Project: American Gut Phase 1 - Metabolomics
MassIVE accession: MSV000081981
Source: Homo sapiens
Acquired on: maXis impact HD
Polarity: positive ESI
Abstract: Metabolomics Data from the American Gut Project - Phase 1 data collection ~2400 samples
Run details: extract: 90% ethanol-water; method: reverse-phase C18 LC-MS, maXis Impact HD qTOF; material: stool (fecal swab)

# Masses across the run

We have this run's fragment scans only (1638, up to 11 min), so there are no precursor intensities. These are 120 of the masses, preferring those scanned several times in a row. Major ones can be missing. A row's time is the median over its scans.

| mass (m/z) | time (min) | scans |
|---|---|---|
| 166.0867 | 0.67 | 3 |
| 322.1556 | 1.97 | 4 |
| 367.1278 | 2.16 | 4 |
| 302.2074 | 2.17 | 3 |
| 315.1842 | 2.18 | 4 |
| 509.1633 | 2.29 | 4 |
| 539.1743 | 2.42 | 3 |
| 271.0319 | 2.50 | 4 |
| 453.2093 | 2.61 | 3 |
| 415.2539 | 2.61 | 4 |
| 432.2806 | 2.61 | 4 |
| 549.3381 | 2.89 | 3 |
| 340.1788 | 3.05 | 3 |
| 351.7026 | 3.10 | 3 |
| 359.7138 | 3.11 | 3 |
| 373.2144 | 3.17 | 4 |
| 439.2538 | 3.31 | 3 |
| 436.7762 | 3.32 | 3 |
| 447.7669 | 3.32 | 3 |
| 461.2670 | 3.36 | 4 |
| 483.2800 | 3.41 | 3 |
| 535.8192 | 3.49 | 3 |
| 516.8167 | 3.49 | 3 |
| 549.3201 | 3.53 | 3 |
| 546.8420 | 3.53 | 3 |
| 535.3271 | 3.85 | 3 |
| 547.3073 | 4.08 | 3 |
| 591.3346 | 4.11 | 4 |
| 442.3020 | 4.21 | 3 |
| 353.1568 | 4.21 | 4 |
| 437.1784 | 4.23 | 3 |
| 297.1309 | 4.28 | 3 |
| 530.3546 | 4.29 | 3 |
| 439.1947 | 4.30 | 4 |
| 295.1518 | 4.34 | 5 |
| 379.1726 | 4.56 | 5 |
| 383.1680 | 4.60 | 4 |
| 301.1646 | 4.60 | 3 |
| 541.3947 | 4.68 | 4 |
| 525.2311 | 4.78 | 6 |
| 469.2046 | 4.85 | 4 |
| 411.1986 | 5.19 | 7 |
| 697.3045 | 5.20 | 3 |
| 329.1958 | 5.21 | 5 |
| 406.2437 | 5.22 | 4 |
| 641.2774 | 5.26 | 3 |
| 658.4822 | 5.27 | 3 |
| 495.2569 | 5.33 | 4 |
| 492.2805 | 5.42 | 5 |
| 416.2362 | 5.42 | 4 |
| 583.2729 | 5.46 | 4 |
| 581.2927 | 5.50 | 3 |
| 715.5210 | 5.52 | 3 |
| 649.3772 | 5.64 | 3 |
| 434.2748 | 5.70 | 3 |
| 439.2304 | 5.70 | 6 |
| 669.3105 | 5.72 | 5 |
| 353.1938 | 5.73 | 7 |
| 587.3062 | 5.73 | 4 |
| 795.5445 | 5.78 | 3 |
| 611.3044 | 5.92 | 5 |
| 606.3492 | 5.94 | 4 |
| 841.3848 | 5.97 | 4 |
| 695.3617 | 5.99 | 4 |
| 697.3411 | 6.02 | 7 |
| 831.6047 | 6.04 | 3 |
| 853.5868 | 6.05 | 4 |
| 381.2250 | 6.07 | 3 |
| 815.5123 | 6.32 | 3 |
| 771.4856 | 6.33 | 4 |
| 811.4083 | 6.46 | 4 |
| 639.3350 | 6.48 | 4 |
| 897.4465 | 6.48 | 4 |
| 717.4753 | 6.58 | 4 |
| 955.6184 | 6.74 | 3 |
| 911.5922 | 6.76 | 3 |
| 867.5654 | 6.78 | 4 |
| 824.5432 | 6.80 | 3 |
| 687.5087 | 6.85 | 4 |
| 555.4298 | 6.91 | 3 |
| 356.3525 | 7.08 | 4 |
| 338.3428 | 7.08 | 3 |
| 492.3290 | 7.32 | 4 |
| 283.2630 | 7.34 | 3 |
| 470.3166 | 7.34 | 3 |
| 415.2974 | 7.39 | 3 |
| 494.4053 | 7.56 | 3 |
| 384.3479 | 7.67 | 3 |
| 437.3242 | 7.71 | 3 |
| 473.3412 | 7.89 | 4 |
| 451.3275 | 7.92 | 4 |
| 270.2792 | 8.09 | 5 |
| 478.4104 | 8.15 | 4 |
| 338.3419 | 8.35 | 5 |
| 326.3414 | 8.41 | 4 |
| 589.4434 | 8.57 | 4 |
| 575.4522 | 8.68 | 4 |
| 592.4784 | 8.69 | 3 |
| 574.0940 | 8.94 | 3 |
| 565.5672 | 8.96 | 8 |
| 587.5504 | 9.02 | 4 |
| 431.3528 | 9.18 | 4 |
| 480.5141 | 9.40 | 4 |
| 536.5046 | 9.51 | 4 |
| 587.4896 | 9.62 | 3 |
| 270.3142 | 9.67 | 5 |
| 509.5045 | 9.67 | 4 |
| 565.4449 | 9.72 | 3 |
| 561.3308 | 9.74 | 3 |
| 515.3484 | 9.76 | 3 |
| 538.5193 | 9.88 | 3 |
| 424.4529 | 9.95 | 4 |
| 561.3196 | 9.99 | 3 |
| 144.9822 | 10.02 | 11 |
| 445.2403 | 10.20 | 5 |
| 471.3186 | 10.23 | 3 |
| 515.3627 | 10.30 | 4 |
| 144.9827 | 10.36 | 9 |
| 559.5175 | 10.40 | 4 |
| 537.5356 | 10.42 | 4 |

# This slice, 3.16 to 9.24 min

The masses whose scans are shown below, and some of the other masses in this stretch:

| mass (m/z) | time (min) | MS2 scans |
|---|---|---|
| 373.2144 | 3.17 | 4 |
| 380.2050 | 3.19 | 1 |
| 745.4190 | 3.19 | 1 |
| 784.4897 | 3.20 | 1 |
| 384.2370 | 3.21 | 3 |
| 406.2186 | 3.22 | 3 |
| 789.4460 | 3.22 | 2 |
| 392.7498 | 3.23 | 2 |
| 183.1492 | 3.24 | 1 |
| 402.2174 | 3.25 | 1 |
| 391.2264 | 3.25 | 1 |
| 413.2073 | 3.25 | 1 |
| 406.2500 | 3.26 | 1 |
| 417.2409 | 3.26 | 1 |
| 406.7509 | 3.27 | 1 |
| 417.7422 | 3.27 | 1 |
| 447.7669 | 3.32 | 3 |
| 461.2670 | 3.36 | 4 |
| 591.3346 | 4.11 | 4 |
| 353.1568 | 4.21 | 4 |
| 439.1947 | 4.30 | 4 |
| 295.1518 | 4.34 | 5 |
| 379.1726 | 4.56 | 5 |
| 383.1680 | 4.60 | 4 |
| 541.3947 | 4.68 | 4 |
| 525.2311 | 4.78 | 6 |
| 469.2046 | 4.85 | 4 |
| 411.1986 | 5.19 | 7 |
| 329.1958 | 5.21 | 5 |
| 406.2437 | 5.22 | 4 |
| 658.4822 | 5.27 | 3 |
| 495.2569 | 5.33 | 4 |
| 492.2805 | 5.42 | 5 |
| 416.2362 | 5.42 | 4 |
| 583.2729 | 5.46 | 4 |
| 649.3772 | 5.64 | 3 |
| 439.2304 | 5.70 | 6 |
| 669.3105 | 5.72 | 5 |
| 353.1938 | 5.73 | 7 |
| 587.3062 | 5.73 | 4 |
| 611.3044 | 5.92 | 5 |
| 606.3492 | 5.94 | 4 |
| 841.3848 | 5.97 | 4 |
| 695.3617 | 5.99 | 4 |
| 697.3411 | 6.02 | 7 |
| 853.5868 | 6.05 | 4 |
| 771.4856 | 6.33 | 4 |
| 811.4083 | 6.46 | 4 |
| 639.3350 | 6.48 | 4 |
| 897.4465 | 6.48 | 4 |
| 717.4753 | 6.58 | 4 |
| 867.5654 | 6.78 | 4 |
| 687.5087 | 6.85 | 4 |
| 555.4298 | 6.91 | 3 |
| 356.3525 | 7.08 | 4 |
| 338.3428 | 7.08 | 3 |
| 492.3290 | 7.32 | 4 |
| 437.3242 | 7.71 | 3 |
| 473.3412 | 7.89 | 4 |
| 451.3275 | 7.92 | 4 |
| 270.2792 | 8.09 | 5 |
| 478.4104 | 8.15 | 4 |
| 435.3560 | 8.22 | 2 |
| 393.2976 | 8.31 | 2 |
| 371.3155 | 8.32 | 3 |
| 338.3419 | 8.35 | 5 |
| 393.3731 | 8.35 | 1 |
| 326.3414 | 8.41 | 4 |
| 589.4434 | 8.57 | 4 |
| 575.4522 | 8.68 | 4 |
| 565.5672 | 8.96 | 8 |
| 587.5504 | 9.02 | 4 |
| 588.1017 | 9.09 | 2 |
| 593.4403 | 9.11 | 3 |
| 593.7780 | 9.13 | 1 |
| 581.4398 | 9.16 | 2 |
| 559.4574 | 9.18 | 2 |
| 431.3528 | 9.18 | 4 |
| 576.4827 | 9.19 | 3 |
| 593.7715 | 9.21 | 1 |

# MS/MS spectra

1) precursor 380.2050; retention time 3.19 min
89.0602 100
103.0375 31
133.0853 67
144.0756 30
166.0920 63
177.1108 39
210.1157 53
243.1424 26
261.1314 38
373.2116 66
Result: By mass alone: 144.0756 C5H10N3O2+, 89.0602 C4H9O2+. Often a marker: 89.0602 (polyethylene glycol unit); isomers are possible.

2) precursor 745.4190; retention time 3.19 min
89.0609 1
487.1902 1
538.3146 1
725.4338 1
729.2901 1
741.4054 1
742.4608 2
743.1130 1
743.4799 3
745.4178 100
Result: Best ion formula, uncertain: C32H66NaO17+. This scan alone may not settle the call.

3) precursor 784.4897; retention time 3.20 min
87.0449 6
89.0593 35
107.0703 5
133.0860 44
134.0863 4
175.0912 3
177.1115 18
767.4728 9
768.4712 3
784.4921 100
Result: [M+NH4]+ of C34H70O18, probably HO-PEG17-OH, OCCOCCOCCOCCOCCOCCOCCOCCOCCOCCOCCOCCOCCOCCOCCOCCOCCO. (p = 0.83). Likely class: Organooxygen compounds.
Candidates for C34H70O18 [M+NH4]+, with the chance of each:
0.83 HO-PEG17-OH, OCCOCCOCCOCCOCCOCCOCCOCCOCCOCCOCCOCCOCCOCCOCCOCCOCCO
0.17 not listed
Peaks:
784.4921 = C34H74NO18+ (precursor)
107.0703 = C4H11O3+ from *OCCOCCO
89.0593 = C4H9O2+ from *CCOCCO

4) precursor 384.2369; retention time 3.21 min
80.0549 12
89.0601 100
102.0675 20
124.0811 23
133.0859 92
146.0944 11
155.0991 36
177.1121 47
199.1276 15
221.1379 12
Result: By mass alone: 89.0601 C4H9O2+. Often a marker: 89.0601 (polyethylene glycol unit); isomers are possible. Candidate ion formulas, none certain: C20H34NO6+ 0.43.

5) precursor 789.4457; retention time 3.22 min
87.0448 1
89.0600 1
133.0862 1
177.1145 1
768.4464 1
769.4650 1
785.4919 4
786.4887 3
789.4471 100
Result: Appears at about the same time as scan 3, and the two masses fit one molecule, C34H70O18, as [M+NH4]+ there and [M+Na]+ here. So this ion is probably C34H70NaO18+.

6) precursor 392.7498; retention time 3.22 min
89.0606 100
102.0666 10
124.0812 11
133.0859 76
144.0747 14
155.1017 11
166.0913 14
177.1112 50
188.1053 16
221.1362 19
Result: Not annotated.

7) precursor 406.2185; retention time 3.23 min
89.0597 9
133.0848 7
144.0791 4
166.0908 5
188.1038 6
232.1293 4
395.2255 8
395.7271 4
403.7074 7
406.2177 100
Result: Best ion formula, uncertain: C20H33NNaO6+. This ion alone may not settle the call.

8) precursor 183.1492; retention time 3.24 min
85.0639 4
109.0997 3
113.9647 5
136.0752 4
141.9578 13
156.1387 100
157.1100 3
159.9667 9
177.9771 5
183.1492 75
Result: C10H19N2O+; most likely C10H18N2O as [M+H]+. No structure assigned. This scan alone may not settle the call. (p = 0.90).
Peaks:
183.1492 = C10H19N2O+ (precursor)
156.1387 = C9H18NO+ (loss of HCN)

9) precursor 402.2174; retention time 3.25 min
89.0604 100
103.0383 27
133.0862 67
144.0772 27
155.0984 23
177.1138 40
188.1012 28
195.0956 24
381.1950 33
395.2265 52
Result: By mass alone: 103.0383 C4H7O3+, 89.0604 C4H9O2+. Often a marker: 89.0604 (polyethylene glycol unit); isomers are possible.

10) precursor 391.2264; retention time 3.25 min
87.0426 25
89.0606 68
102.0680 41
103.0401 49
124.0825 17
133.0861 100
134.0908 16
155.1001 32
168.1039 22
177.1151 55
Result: Reads as magnesium adduct ion (MgC14H36N2O7Na+). (p = 0.58)

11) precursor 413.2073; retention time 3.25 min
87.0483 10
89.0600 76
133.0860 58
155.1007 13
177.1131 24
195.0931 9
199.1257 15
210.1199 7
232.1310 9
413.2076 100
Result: By mass alone: 89.0600 C4H9O2+. Often a marker: 89.0600 (polyethylene glycol unit); isomers are possible.

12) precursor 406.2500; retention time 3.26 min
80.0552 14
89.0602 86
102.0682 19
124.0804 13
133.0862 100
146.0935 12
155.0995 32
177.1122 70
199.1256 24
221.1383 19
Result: By mass alone: 89.0602 C4H9O2+. Often a marker: 89.0602 (polyethylene glycol unit); isomers are possible.

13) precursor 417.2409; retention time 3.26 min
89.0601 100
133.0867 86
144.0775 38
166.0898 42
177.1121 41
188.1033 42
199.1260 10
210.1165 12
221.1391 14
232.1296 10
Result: By mass alone: 89.0601 C4H9O2+. Often a marker: 89.0601 (polyethylene glycol unit); isomers are possible.

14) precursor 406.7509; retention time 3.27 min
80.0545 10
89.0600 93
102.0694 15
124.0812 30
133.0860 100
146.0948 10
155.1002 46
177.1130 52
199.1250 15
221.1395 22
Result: By mass alone: 89.0600 C4H9O2+. Often a marker: 89.0600 (polyethylene glycol unit); isomers are possible.

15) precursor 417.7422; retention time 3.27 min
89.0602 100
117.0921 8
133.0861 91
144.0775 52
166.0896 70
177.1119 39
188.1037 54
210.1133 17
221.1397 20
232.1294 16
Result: By mass alone: 89.0602 C4H9O2+. Often a marker: 89.0602 (polyethylene glycol unit); isomers are possible.

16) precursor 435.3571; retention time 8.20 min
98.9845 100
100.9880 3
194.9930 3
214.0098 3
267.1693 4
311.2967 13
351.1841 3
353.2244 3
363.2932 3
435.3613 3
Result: Tentatively Tris(2-ethylhexyl)phosphate, CCCCC(CC)COP(=O)(OCC(CC)CCCC)OCC(CC)CCCC (C24H51O4P, [M+H]+). (p = 0.54). Likely class: Organic phosphoric acids and derivatives. This scan alone may not settle the call.
Candidates for C24H51O4P [M+H]+, with the chance of each:
0.54 Tris(2-ethylhexyl)phosphate, CCCCC(CC)COP(=O)(OCC(CC)CCCC)OCC(CC)CCCC
0.06 dodecyl dihexyl phosphate, CCCCCCCCCCCCOP(=O)(OCCCCCC)OCCCCCC
0.05 trioctyl phosphate, CCCCCCCCOP(=O)(OCCCCCCCC)OCCCCCCCC
0.35 not listed
Peaks:
435.3613 = C24H52O4P+ (precursor)
98.9845 = H4O4P+

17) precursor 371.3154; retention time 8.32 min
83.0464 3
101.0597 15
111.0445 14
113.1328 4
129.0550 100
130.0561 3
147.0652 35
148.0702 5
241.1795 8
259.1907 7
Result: Formula C22H42O4, ion [M+H]+. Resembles Di(2-ethylhexyl) adipate (CCCCC(CC)COC(=O)CCCCC(=O)OCC(CC)CCCC) but not peak for peak; possibly an isomer.
Peaks:
259.1907 = C14H27O4+ (loss of C8H16)
241.1795 = C14H25O3+ (loss of C8H18O)
147.0652 = C6H11O4+
129.0550 = C6H9O3+
111.0445 = C6H7O2+
101.0597 = C5H9O2+

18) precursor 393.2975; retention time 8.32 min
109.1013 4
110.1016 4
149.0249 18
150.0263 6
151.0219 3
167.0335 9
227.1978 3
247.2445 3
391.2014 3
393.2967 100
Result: Elutes with scan 17, and the two masses fit one molecule, C22H42O4, as [M+H]+ there and [M+Na]+ here. Going by this scan only: Best ion formula, uncertain: C24H41O4+. This scan alone may not settle the call.

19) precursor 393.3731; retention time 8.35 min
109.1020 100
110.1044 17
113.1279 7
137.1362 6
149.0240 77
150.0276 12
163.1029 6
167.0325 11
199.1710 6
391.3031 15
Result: Best ion formula, uncertain: C26H49O2+. This scan alone may not settle the call. Some main peaks are unassigned, so the spectrum may be mixed.

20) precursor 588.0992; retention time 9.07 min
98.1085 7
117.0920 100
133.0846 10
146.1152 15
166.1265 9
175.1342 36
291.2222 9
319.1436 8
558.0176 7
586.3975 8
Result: Not annotated.

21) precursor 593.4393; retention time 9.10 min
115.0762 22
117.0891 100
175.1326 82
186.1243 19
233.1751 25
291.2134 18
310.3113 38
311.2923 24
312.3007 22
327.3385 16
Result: Best ion formula, uncertain: C30H61N2O9+. This scan alone may not settle the call.

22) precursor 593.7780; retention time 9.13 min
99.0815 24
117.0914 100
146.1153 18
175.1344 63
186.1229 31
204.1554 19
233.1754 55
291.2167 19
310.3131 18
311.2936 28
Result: By mass alone: 117.0914 C6H13O2+.

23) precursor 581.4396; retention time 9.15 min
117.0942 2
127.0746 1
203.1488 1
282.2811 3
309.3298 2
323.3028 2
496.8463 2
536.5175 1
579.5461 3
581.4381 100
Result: Best ion formula, uncertain: C32H62NaO7+. This ion alone may not settle the call.

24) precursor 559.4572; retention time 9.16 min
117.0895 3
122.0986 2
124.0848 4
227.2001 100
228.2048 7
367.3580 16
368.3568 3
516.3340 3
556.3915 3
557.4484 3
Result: C32H63O7+; most likely C32H62O7 as [M+H]+. No structure assigned. This scan alone may not settle the call. (p = 0.84).
Candidates, with the chance of each:
0.45 CCCCCCCCCCCC(=O)OCCOCCOCCOCCOC(=O)CCCCCCCCCCC as [M+H]+
0.07 CCCCCCCCCCCC(=O)OCCOCCOCCOCCOCCOCCOCCCCCCCC as [M+H-H2O]+
0.48 not listed
Peaks:
367.3580 = C24H47O2+ (loss of C8H16O5)
227.2001 = C14H27O2+

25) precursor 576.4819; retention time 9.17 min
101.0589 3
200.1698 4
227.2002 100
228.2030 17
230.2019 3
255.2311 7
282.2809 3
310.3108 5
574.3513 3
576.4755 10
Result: Elutes with scan 24, and together they fit one molecule, C32H62O7, as [M+H]+ there and [M+NH4]+ here. The ion is then C32H66NO7+.
Peaks:
576.4755 = C32H66NO7+ (precursor)
310.3108 = C20H40NO+
255.2311 = C16H31O2+
227.2002 = C14H27O2+

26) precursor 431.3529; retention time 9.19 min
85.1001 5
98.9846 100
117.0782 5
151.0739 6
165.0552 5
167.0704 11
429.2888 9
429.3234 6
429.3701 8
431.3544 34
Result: Best ion formula, uncertain: C28H47O3+. This scan alone may not settle the call. Some main peaks are unassigned, so the spectrum may be mixed.

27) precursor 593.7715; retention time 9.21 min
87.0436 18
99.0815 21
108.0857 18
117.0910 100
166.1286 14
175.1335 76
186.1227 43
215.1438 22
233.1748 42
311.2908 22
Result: By mass alone: 117.0910 C6H13O2+, 87.0436 C4H7O2+.

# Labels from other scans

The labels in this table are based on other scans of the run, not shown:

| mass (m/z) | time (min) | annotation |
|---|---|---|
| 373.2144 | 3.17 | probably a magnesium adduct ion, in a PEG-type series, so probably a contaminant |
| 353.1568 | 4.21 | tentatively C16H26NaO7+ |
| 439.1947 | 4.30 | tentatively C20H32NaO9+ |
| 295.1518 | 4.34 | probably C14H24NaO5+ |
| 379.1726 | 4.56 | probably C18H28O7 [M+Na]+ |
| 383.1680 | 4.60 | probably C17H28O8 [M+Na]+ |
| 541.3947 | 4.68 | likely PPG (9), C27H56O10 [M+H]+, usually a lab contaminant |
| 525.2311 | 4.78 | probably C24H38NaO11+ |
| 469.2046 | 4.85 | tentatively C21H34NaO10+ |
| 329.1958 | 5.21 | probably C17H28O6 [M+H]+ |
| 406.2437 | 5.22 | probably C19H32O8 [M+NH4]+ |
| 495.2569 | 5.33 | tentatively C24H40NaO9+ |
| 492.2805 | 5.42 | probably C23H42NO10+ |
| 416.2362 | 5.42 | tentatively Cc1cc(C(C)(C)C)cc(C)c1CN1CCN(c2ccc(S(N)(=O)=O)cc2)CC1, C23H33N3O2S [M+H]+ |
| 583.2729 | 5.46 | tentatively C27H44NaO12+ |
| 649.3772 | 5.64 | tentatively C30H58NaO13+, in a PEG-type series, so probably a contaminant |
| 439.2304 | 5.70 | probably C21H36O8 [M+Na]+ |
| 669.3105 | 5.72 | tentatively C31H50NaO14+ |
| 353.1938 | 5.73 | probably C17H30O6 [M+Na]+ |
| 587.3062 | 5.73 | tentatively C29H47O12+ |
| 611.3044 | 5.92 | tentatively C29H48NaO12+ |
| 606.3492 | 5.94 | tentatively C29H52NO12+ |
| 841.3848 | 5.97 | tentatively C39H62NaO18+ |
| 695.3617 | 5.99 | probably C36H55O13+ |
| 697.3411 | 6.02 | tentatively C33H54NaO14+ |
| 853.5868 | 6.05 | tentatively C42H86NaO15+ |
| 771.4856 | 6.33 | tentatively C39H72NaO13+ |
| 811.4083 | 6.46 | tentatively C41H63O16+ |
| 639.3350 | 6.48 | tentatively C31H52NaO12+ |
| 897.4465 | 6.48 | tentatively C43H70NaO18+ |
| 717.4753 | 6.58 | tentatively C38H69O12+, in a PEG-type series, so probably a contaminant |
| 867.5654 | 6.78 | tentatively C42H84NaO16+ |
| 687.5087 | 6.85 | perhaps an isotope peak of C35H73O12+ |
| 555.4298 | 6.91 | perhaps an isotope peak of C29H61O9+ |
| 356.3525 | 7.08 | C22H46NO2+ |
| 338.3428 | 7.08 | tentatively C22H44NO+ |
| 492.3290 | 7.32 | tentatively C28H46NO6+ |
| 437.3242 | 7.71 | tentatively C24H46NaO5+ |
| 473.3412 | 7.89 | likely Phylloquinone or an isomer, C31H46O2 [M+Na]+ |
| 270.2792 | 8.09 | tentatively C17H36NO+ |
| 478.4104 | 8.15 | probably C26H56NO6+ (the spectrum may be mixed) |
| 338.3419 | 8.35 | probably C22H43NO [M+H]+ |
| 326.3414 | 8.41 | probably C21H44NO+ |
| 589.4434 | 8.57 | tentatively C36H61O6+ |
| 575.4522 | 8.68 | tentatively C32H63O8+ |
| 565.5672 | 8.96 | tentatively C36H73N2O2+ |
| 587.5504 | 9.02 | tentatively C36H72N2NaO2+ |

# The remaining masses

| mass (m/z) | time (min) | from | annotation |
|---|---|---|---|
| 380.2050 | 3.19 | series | likely an ethoxylated polymer, in a series 44.026 Da apart in neutral mass |
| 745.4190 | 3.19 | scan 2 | tentatively C32H66NaO17+ |
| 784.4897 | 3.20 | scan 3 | likely HO-PEG17-OH, C34H70O18 [M+NH4]+, usually a lab contaminant |
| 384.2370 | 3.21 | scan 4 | unknown |
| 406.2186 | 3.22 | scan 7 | tentatively C20H33NNaO6+ |
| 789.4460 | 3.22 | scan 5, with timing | probably [M+Na]+ of the molecule that gives 784.4897 (likely HO-PEG17-OH), usually a lab contaminant |
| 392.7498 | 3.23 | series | likely an ethoxylated polymer, in a series 44.026 Da apart in neutral mass |
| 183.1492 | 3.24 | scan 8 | probably C10H18N2O [M+H]+ |
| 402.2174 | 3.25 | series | likely an ethoxylated polymer, in a series 44.026 Da apart in neutral mass |
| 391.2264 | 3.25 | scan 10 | probably a magnesium adduct ion, in a PEG-type series, so probably a contaminant |
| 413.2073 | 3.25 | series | likely an ethoxylated polymer, in a series 44.026 Da apart in neutral mass |
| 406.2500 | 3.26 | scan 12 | unknown |
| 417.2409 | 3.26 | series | likely an ethoxylated polymer, in a series 44.026 Da apart in neutral mass |
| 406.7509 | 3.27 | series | likely an ethoxylated polymer, in a series 44.026 Da apart in neutral mass |
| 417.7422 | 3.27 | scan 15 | unknown |
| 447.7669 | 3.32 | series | likely an ethoxylated polymer, in a series 44.026 Da apart in neutral mass |
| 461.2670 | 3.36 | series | likely an ethoxylated polymer, in a series 44.026 Da apart in neutral mass |
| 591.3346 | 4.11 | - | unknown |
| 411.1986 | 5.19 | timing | probably [M+Na]+ of the molecule that gives 406.2437 (C19H32O8) |
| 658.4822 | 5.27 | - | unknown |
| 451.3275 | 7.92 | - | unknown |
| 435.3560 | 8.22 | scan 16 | tentatively Tris(2-ethylhexyl)phosphate, C24H51O4P [M+H]+, usually a lab contaminant |
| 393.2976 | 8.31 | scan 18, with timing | tentatively C24H41O4+, though it may just be [M+Na]+ of the molecule that gives 371.3155 (tentatively Di(2-ethylhexyl) adipate or an isomer), usually a lab contaminant |
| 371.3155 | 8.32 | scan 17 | tentatively Di(2-ethylhexyl) adipate or an isomer, C22H42O4 [M+H]+, usually a lab contaminant |
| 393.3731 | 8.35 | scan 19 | tentatively C26H49O2+ (the spectrum may be mixed) |
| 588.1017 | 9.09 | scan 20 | unknown |
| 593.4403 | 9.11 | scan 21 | tentatively C30H61N2O9+ |
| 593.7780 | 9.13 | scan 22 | unknown |
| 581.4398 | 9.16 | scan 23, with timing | probably [M+Na]+ of the molecule that gives 559.4574 (C32H62O7) |
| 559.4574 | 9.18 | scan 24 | probably C32H62O7 [M+H]+ |
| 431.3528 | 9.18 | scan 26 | tentatively C28H47O3+ (the spectrum may be mixed) |
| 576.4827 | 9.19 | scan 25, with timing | probably [M+NH4]+ of the molecule that gives 559.4574 (C32H62O7) |
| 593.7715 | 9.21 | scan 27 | unknown |

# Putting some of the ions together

- At 3.20 min, 2 masses probably come from one molecule, likely HO-PEG17-OH (C34H70O18), usually a lab contaminant: 784.4897 [M+NH4]+ and 789.4460 [M+Na]+.
- At 5.22 min, 2 masses probably come from one molecule, C19H32O8: 406.2437 [M+NH4]+ and 411.1986 [M+Na]+.
- At 9.18 min, 3 masses probably come from one molecule, C32H62O7: 559.4574 [M+H]+, 581.4398 [M+Na]+ and 576.4827 [M+NH4]+.